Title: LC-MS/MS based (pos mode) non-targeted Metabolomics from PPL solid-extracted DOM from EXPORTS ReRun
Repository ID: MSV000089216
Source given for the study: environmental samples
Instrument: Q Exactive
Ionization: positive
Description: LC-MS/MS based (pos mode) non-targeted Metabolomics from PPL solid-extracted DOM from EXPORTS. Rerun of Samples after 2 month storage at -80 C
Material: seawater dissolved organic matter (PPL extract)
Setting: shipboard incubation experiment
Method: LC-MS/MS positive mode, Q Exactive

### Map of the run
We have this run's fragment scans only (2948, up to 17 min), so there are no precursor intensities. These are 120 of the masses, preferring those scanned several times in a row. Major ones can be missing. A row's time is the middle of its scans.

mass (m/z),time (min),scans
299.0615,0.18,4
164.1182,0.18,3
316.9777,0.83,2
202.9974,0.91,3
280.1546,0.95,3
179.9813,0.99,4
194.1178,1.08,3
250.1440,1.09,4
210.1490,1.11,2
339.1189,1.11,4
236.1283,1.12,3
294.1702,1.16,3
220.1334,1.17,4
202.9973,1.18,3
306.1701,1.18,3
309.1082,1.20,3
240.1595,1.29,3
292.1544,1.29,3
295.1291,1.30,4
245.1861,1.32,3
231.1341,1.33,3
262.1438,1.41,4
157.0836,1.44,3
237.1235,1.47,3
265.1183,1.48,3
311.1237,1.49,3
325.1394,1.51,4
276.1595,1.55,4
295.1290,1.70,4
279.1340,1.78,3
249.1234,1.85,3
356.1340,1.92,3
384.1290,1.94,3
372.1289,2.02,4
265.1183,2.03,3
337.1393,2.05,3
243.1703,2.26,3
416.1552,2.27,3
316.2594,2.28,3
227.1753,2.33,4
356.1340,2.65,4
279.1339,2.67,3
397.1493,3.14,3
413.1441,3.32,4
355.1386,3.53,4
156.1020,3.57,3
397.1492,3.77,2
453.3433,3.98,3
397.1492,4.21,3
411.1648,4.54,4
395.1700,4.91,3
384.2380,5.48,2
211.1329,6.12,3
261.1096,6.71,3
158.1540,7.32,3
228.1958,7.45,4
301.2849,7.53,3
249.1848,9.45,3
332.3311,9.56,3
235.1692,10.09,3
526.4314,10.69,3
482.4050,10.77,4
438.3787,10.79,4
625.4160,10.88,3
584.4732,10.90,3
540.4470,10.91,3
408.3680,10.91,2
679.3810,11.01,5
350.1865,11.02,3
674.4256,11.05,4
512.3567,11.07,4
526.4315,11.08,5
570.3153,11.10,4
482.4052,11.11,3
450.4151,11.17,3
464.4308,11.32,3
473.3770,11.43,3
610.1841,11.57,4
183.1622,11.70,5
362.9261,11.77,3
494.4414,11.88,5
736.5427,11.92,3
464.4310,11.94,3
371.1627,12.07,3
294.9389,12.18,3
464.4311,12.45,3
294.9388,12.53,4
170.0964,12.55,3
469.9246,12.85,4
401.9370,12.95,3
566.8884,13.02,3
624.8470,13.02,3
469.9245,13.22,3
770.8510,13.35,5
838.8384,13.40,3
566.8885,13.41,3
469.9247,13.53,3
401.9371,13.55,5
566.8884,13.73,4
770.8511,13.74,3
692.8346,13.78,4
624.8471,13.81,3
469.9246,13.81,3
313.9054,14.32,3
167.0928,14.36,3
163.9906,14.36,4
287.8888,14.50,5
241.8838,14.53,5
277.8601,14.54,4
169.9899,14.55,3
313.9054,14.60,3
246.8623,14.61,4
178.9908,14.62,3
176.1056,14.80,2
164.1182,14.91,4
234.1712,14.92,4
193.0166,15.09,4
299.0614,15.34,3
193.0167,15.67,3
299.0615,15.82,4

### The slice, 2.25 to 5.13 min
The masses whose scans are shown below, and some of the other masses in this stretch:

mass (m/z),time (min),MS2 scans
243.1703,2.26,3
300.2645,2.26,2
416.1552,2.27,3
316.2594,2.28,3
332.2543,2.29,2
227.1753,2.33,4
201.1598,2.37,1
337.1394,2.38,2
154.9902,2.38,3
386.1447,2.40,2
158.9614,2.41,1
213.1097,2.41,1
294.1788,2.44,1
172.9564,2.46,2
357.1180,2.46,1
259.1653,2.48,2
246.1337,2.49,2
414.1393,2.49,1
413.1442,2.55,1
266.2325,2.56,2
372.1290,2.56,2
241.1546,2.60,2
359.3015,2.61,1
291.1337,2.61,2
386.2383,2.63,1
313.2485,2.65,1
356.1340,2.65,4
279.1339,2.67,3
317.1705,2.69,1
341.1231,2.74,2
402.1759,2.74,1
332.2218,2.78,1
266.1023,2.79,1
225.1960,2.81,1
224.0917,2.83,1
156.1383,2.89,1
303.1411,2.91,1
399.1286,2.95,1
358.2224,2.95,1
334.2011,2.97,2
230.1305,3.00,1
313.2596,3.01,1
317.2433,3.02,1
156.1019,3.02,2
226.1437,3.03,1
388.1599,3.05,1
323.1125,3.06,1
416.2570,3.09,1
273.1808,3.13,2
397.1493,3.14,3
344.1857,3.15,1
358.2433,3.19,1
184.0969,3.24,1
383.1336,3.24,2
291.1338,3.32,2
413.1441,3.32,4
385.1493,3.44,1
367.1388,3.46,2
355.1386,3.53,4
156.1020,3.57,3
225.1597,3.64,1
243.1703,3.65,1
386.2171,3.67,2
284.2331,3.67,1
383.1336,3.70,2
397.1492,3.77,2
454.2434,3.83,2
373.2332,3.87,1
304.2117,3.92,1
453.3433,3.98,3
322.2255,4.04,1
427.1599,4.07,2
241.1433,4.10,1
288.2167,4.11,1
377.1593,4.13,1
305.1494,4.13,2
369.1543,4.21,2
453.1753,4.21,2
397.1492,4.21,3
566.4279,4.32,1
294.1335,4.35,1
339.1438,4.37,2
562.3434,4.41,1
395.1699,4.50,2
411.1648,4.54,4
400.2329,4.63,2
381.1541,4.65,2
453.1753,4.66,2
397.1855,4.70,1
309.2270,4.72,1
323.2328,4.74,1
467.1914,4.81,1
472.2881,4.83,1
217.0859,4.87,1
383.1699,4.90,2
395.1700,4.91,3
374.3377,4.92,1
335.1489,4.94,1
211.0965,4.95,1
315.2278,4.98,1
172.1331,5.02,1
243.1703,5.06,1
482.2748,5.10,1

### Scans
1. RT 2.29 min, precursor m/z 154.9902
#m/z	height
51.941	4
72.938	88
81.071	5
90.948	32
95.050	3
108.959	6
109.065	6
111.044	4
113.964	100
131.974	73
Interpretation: Likely inorganic or metal-containing ion.

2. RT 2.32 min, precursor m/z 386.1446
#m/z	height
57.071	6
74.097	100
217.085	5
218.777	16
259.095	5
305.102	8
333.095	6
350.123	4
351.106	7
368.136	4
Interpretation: Tentative composition C17H24NO9+. This scan alone may not settle the call.
Peak formulas, by exact mass: 57.071 C4H9+ | 305.102 C16H17O6+ | 350.123 C17H20NO7+ | 368.136 C17H22NO8+

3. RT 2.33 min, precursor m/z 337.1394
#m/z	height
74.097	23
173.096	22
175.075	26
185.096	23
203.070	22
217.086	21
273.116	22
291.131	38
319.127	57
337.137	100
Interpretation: Low-mass fragments fit 173.096 C12H13O+, 74.097 C4H12N+.

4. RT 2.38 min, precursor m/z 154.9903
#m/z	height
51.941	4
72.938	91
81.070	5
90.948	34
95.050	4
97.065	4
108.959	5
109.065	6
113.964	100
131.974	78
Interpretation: Likely inorganic or metal-containing ion.

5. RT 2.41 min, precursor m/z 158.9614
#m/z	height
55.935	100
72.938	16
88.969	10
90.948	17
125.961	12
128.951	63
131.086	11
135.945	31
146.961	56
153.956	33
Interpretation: Likely salt cluster ion.

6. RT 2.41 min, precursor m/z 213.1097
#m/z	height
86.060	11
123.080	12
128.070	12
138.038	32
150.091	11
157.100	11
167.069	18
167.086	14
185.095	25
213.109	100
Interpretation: Losses from the precursor: C2H6O to 167.069.

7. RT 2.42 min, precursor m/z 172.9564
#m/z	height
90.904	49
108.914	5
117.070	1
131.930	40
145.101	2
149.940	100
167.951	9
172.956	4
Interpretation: Likely inorganic or metal-containing ion.

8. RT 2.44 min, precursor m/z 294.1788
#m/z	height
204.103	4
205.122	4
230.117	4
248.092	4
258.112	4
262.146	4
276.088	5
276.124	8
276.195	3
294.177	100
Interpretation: No annotation.

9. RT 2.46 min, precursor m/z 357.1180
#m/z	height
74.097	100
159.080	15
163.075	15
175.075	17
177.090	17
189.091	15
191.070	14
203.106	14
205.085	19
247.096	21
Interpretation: Tentative composition C16H21O9+. This scan alone may not settle the call.
Peak formulas, by exact mass: 159.080 C11H11O+ | 163.075 C10H11O2+ | 175.075 C11H11O2+ | 189.091 C12H13O2+ | 191.070 C11H11O3+ | 247.096 C14H15O4+
Possible structures for C16H20O9 [M+H]+ (probability): Veranisatin B, COC(=O)C1(O)C2CC3(C(C)CCC3(O)C13COC3=O)C(O)C(=O)O2, p=0.11 | not listed, p=0.89

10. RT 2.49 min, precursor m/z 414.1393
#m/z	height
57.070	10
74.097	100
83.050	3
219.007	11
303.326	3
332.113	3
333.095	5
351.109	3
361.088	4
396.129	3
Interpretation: Tentative formulas, best first: C18H24NO10+, score 0.92. Under C18H24NO10+: assigned product ions: 74.097 C4H12N+, 57.070 C4H9+.

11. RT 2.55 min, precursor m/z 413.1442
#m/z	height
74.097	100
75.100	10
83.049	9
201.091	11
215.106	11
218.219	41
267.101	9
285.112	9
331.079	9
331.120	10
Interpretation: Tentative composition C19H25O10+. Much of the strong signal is not assigned to this ion.

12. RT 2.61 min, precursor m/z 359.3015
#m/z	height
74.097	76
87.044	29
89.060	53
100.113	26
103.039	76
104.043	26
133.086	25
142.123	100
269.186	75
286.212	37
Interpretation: Low-mass fragments fit 142.123 C8H16NO+, 103.039 C4H7O3+, 100.113 C6H14N+, 89.060 C4H9O2+, 87.044 C4H7O2+, 74.097 C4H12N+. Often a marker: 89.060 (polyethylene glycol unit); isomers are possible.

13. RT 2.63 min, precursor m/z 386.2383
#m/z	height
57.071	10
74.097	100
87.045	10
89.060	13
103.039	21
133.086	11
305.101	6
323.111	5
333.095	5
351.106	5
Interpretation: Tentative composition C16H36NO9+.
Peak formulas, by exact mass: 57.071 C4H9+ | 87.045 C4H7O2+ | 89.060 C4H9O2+ | 103.039 C4H7O3+ | 133.086 C6H13O3+

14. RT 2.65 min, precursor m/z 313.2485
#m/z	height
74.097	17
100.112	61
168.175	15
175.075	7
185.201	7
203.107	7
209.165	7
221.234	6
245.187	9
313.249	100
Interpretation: C17H33N2O3+; most likely C17H32N2O3 as [M+H]+. No structure assigned. This scan alone may not settle the call.
Peak formulas, by exact mass: 74.097 C4H12N+ | 100.112 C6H14N+ | 168.175 C11H22N+ | 185.201 C11H25N2+ | 209.165 C12H21N2O+ | 245.187 C12H25N2O3+ | 313.249 precursor
Possible structures for C17H32N2O3 [M+H]+ (probability): O=C(O)CCCCC(=O)NCCCCCCNC1CCCC1 (in silico), p=0.16 | not listed, p=0.84

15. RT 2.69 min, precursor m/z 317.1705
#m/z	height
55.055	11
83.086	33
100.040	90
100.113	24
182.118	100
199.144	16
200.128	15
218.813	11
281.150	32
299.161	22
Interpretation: Tentatively O=C(O)CCC(=O)NCCCCCCNC(=O)CCC(=O)O (C14H24N2O6, [M+H]+).
Peak formulas, by exact mass: 55.055 C4H7+ | 83.086 C6H11+ | 100.040 C4H6NO2+ | 100.113 C6H14N+ | 182.118 C10H16NO2+ | 200.128 C10H18NO3+ | 281.150 C14H21N2O4+ | 299.161 C14H23N2O5+
Possible structures for C14H24N2O6 [M+H]+ (probability): O=C(O)CCC(=O)NCCCCCCNC(=O)CCC(=O)O, p=0.53 | not listed, p=0.47

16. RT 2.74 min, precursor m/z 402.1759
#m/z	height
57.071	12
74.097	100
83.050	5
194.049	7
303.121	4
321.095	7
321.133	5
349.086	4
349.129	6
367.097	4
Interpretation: Tentative composition C18H28NO9+.
Peak formulas, by exact mass: 57.071 C4H9+ | 83.050 C5H7O+ | 349.129 C18H21O7+

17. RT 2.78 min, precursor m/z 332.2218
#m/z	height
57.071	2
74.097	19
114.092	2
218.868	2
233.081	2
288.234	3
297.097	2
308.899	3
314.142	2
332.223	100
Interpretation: Tentative composition C20H30NO3+.
Peak formulas, by exact mass: 57.071 C4H9+ | 74.097 C4H12N+ | 114.092 C6H12NO+ | 288.234 C19H30NO+ | 332.223 precursor

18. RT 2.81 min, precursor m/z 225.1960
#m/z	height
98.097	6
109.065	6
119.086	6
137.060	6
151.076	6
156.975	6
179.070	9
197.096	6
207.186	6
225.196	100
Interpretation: Losses from the precursor: H2O to 207.186. Low-mass fragments fit 109.065 C7H9O+, 98.097 C6H12N+.

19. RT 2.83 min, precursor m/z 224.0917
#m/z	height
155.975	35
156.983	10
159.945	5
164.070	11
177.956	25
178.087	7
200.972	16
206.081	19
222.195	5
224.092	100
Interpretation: Ion formula C11H14NO4+; adduct and structure open. This scan alone may not settle the call.

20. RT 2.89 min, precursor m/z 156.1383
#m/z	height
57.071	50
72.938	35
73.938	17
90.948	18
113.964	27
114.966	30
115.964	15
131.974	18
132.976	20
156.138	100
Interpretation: C9H18NO+; most likely C9H17NO as [M+H]+. No structure assigned.

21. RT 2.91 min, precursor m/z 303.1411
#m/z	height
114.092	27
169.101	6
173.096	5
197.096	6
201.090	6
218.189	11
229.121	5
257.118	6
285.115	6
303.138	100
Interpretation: Probably not a sample metabolite as such: calcium adduct ion, CaC12H27N2O2S+.

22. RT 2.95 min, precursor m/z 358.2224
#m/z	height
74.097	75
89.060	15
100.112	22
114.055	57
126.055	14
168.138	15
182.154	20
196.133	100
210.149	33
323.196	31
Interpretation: Tentative composition C18H32NO6+.
Peak formulas, by exact mass: 74.097 C4H12N+ | 89.060 C4H9O2+ | 100.112 C6H14N+ | 114.055 C5H8NO2+ | 126.055 C6H8NO2+ | 168.138 C10H18NO+ | 182.154 C11H20NO+ | 196.133 C11H18NO2+ | 210.149 C12H20NO2+

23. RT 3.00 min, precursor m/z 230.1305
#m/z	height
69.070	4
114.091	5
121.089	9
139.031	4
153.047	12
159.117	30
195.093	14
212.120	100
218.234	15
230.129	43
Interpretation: Losses from the precursor: H2O to 212.120, H2O + NH3 to 195.093. Low-mass fragments fit 114.091 C6H12NO+.

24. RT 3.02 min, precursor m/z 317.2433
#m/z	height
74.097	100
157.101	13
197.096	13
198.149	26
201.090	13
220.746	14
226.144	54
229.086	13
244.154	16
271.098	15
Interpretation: C16H33N2O4+; most likely C16H32N2O4 as [M+H]+. No structure assigned. Class: Fatty Acyls. This scan alone may not settle the call.
Peak formulas, by exact mass: 74.097 C4H12N+ | 157.101 C12H13+ | 198.149 C11H20NO2+
Possible structures for C16H32N2O4 [M+H]+ (probability): O=C(CCCCC(=O)NCCCCCO)NCCCCCO (in silico), p=0.13 | not listed, p=0.87

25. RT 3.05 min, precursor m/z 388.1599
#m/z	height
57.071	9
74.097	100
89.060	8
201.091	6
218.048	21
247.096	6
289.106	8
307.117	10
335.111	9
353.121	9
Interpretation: Tentative composition C17H26NO9+. This ion alone may not settle the call.
Peak formulas, by exact mass: 57.071 C4H9+ | 74.097 C4H12N+ | 89.060 C4H9O2+ | 201.091 C13H13O2+

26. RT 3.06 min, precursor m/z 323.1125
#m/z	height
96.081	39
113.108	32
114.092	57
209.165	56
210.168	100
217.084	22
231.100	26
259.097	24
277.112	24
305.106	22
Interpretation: Tentative composition C16H19O7+. This scan alone may not settle the call.

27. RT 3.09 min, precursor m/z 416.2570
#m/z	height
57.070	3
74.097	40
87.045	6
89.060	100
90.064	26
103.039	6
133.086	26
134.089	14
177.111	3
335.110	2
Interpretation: Tentatively Nonaethylene glycol, OCCOCCOCCOCCOCCOCCOCCOCCOCCO (C18H38O10, [M+H]+). What was isolated is the M+1 isotope of that ion.

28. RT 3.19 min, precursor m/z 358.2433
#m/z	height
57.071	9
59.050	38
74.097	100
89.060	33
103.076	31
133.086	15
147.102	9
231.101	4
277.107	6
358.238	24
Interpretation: Tentative composition C15H36NO8+.
Peak formulas, by exact mass: 57.071 C4H9+ | 59.050 C3H7O+ | 89.060 C4H9O2+ | 103.076 C5H11O2+ | 133.086 C6H13O3+ | 147.102 C7H15O3+

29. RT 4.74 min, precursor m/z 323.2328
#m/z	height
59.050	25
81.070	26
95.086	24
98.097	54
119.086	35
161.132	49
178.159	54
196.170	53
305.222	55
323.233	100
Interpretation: Tentative composition C18H31N2O3+.
Peak formulas, by exact mass: 59.050 C3H7O+ | 81.070 C6H9+ | 95.086 C7H11+ | 98.097 C6H12N+ | 119.086 C9H11+ | 161.132 C12H17+ | 178.159 C12H20N+ | 196.170 C12H22NO+ | 323.233 precursor

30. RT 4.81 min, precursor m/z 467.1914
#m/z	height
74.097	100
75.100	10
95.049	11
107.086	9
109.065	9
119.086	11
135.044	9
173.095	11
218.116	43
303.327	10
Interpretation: Tentative composition C23H31O10+. This ion alone may not settle the call. Much of the strong signal is not assigned to this ion.

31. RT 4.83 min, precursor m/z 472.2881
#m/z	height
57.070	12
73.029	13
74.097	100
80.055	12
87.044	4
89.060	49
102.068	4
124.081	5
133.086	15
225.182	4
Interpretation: Tentative formulas, best first: C22H43NNaO8+, score 0.18. Low-mass fragments fit 133.086 C6H13O3+, 89.060 C4H9O2+, 74.097 C4H12N+, 73.029 C3H5O2+, 57.070 C4H9+. Often a marker: 89.060 (polyethylene glycol unit); isomers are possible.

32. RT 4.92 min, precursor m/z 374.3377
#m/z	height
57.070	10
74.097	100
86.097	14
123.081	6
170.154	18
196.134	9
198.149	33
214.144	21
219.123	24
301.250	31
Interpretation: Tentative formulas, best first: C20H44N3O3+, score 0.11. Low-mass fragments fit 123.081 C8H11O+, 86.097 C5H12N+, 74.097 C4H12N+, 57.070 C4H9+.

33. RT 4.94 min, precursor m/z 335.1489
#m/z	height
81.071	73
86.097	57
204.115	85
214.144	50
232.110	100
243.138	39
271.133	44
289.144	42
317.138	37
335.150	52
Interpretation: Losses from the precursor: H2O to 317.138, CH2O2 to 289.144, CH2O2 + H2O to 271.133. Low-mass fragments fit 86.097 C5H12N+, 81.071 C6H9+. Often a marker: 86.097 (leucine or isoleucine immonium); isomers are possible.

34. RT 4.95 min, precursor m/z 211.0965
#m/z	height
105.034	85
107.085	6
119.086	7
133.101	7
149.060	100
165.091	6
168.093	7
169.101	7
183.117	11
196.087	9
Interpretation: Tentatively 2-(2-Hydroxyethoxy)ethyl benzoate, O=C(OCCOCCO)c1ccccc1 (C11H14O4, [M+H]+).
Peak formulas, by exact mass: 105.034 C7H5O+ | 107.085 C8H11+ | 119.086 C9H11+ | 133.101 C10H13+ | 149.060 C9H9O2+ | 165.091 C10H13O2+
Possible structures for C11H14O4 [M+H]+ (probability): 2-(2-Hydroxyethoxy)ethyl benzoate, O=C(OCCOCCO)c1ccccc1, p=0.54 | not listed, p=0.46

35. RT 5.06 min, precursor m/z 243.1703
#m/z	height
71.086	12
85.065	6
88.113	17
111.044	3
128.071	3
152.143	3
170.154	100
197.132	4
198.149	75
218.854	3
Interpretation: C12H23N2O3+; most likely C12H22N2O3 as [M+H]+. No structure assigned.
Peak formulas, by exact mass: 71.086 C5H11+ | 85.065 C5H9O+ | 88.113 C5H14N+ | 170.154 C10H20NO+ | 198.149 C11H20NO2+

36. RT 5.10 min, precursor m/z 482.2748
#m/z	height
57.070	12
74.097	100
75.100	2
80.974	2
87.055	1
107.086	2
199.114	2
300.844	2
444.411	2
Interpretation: Tentative formulas, best first: C25H40NO8+, score 0.80. Low-mass fragments fit 74.097 C4H12N+, 57.070 C4H9+.

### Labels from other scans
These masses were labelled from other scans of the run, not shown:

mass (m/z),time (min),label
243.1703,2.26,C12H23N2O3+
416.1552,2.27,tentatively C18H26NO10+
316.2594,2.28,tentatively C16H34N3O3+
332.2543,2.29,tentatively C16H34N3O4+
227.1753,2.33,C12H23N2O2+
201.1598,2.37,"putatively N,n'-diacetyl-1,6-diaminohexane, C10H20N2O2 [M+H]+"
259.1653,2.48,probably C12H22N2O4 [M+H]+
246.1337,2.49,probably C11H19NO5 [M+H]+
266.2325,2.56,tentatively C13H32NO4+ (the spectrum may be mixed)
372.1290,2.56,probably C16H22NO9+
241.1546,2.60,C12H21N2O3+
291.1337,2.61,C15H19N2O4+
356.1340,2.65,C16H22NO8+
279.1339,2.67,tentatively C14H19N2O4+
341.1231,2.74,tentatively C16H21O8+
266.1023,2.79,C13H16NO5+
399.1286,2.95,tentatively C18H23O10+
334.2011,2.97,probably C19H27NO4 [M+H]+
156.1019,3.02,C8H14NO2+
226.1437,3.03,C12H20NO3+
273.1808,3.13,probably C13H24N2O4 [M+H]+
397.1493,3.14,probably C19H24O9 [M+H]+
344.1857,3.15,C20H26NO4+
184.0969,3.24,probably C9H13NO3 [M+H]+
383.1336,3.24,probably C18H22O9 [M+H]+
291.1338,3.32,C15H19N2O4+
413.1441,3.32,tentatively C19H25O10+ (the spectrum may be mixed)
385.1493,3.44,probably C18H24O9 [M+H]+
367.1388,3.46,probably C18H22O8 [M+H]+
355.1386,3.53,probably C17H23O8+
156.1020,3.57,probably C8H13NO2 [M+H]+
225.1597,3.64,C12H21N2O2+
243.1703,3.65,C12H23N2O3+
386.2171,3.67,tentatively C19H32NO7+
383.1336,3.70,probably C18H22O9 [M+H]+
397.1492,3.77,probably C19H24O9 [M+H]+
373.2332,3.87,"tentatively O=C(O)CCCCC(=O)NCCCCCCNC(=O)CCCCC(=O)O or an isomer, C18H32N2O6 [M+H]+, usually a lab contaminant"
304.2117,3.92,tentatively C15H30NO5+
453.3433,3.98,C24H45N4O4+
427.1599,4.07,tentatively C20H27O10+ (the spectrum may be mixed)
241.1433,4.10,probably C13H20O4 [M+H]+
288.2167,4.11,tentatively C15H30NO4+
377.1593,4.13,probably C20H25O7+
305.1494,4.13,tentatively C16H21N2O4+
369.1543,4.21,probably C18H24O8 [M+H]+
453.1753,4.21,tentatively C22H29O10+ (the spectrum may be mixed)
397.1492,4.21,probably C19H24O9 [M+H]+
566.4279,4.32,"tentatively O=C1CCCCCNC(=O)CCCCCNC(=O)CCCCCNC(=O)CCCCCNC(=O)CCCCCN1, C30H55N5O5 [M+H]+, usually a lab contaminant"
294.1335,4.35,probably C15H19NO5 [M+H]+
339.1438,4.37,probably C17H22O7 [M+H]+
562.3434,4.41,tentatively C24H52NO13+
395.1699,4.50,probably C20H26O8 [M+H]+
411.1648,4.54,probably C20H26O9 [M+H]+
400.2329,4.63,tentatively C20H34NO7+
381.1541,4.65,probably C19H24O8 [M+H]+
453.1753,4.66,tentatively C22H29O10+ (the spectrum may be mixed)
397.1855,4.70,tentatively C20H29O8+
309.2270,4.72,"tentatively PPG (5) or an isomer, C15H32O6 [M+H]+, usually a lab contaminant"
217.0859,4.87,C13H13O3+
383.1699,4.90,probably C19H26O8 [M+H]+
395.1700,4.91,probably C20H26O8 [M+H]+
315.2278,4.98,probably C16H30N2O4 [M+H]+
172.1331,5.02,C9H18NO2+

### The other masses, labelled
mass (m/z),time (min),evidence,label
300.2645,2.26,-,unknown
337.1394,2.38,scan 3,unknown
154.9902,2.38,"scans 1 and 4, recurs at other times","probably an inorganic or metal-containing ion (perhaps background, or a peak's tail)"
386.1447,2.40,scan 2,tentatively C17H24NO9+
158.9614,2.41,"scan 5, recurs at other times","probably a salt cluster ion (perhaps background, or a peak's tail)"
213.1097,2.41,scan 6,unknown
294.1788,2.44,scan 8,unknown
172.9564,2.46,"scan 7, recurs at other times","probably an inorganic or metal-containing ion (perhaps background, or a peak's tail)"
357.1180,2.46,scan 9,tentatively C16H21O9+
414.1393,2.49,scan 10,unknown
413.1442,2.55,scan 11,tentatively C19H25O10+ (the spectrum may be mixed)
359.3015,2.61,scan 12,unknown
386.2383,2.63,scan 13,tentatively C16H36NO9+
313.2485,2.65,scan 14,probably C17H32N2O3 [M+H]+
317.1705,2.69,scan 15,"tentatively O=C(O)CCC(=O)NCCCCCCNC(=O)CCC(=O)O, C14H24N2O6 [M+H]+, usually a lab contaminant"
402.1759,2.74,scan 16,tentatively C18H28NO9+
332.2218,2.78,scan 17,tentatively C20H30NO3+
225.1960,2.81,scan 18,unknown
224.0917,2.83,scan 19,probably C11H14NO4+
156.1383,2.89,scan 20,probably C9H17NO [M+H]+
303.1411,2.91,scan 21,probably a calcium adduct ion
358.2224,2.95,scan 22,tentatively C18H32NO6+
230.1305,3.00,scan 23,unknown
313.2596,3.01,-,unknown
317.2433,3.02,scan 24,probably C16H32N2O4 [M+H]+
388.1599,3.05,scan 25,tentatively C17H26NO9+
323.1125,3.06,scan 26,tentatively C16H19O7+
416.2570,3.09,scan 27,perhaps an isotope peak of C18H39O10+
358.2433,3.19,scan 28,tentatively C15H36NO8+
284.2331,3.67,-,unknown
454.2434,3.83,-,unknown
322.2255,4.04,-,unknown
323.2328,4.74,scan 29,tentatively C18H31N2O3+
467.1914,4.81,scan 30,tentatively C23H31O10+ (the spectrum may be mixed)
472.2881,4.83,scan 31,unknown
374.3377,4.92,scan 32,unknown
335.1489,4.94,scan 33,unknown
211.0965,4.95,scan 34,"tentatively 2-(2-Hydroxyethoxy)ethyl benzoate, C11H14O4 [M+H]+, usually a lab contaminant"
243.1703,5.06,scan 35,probably C12H22N2O3 [M+H]+
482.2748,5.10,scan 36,unknown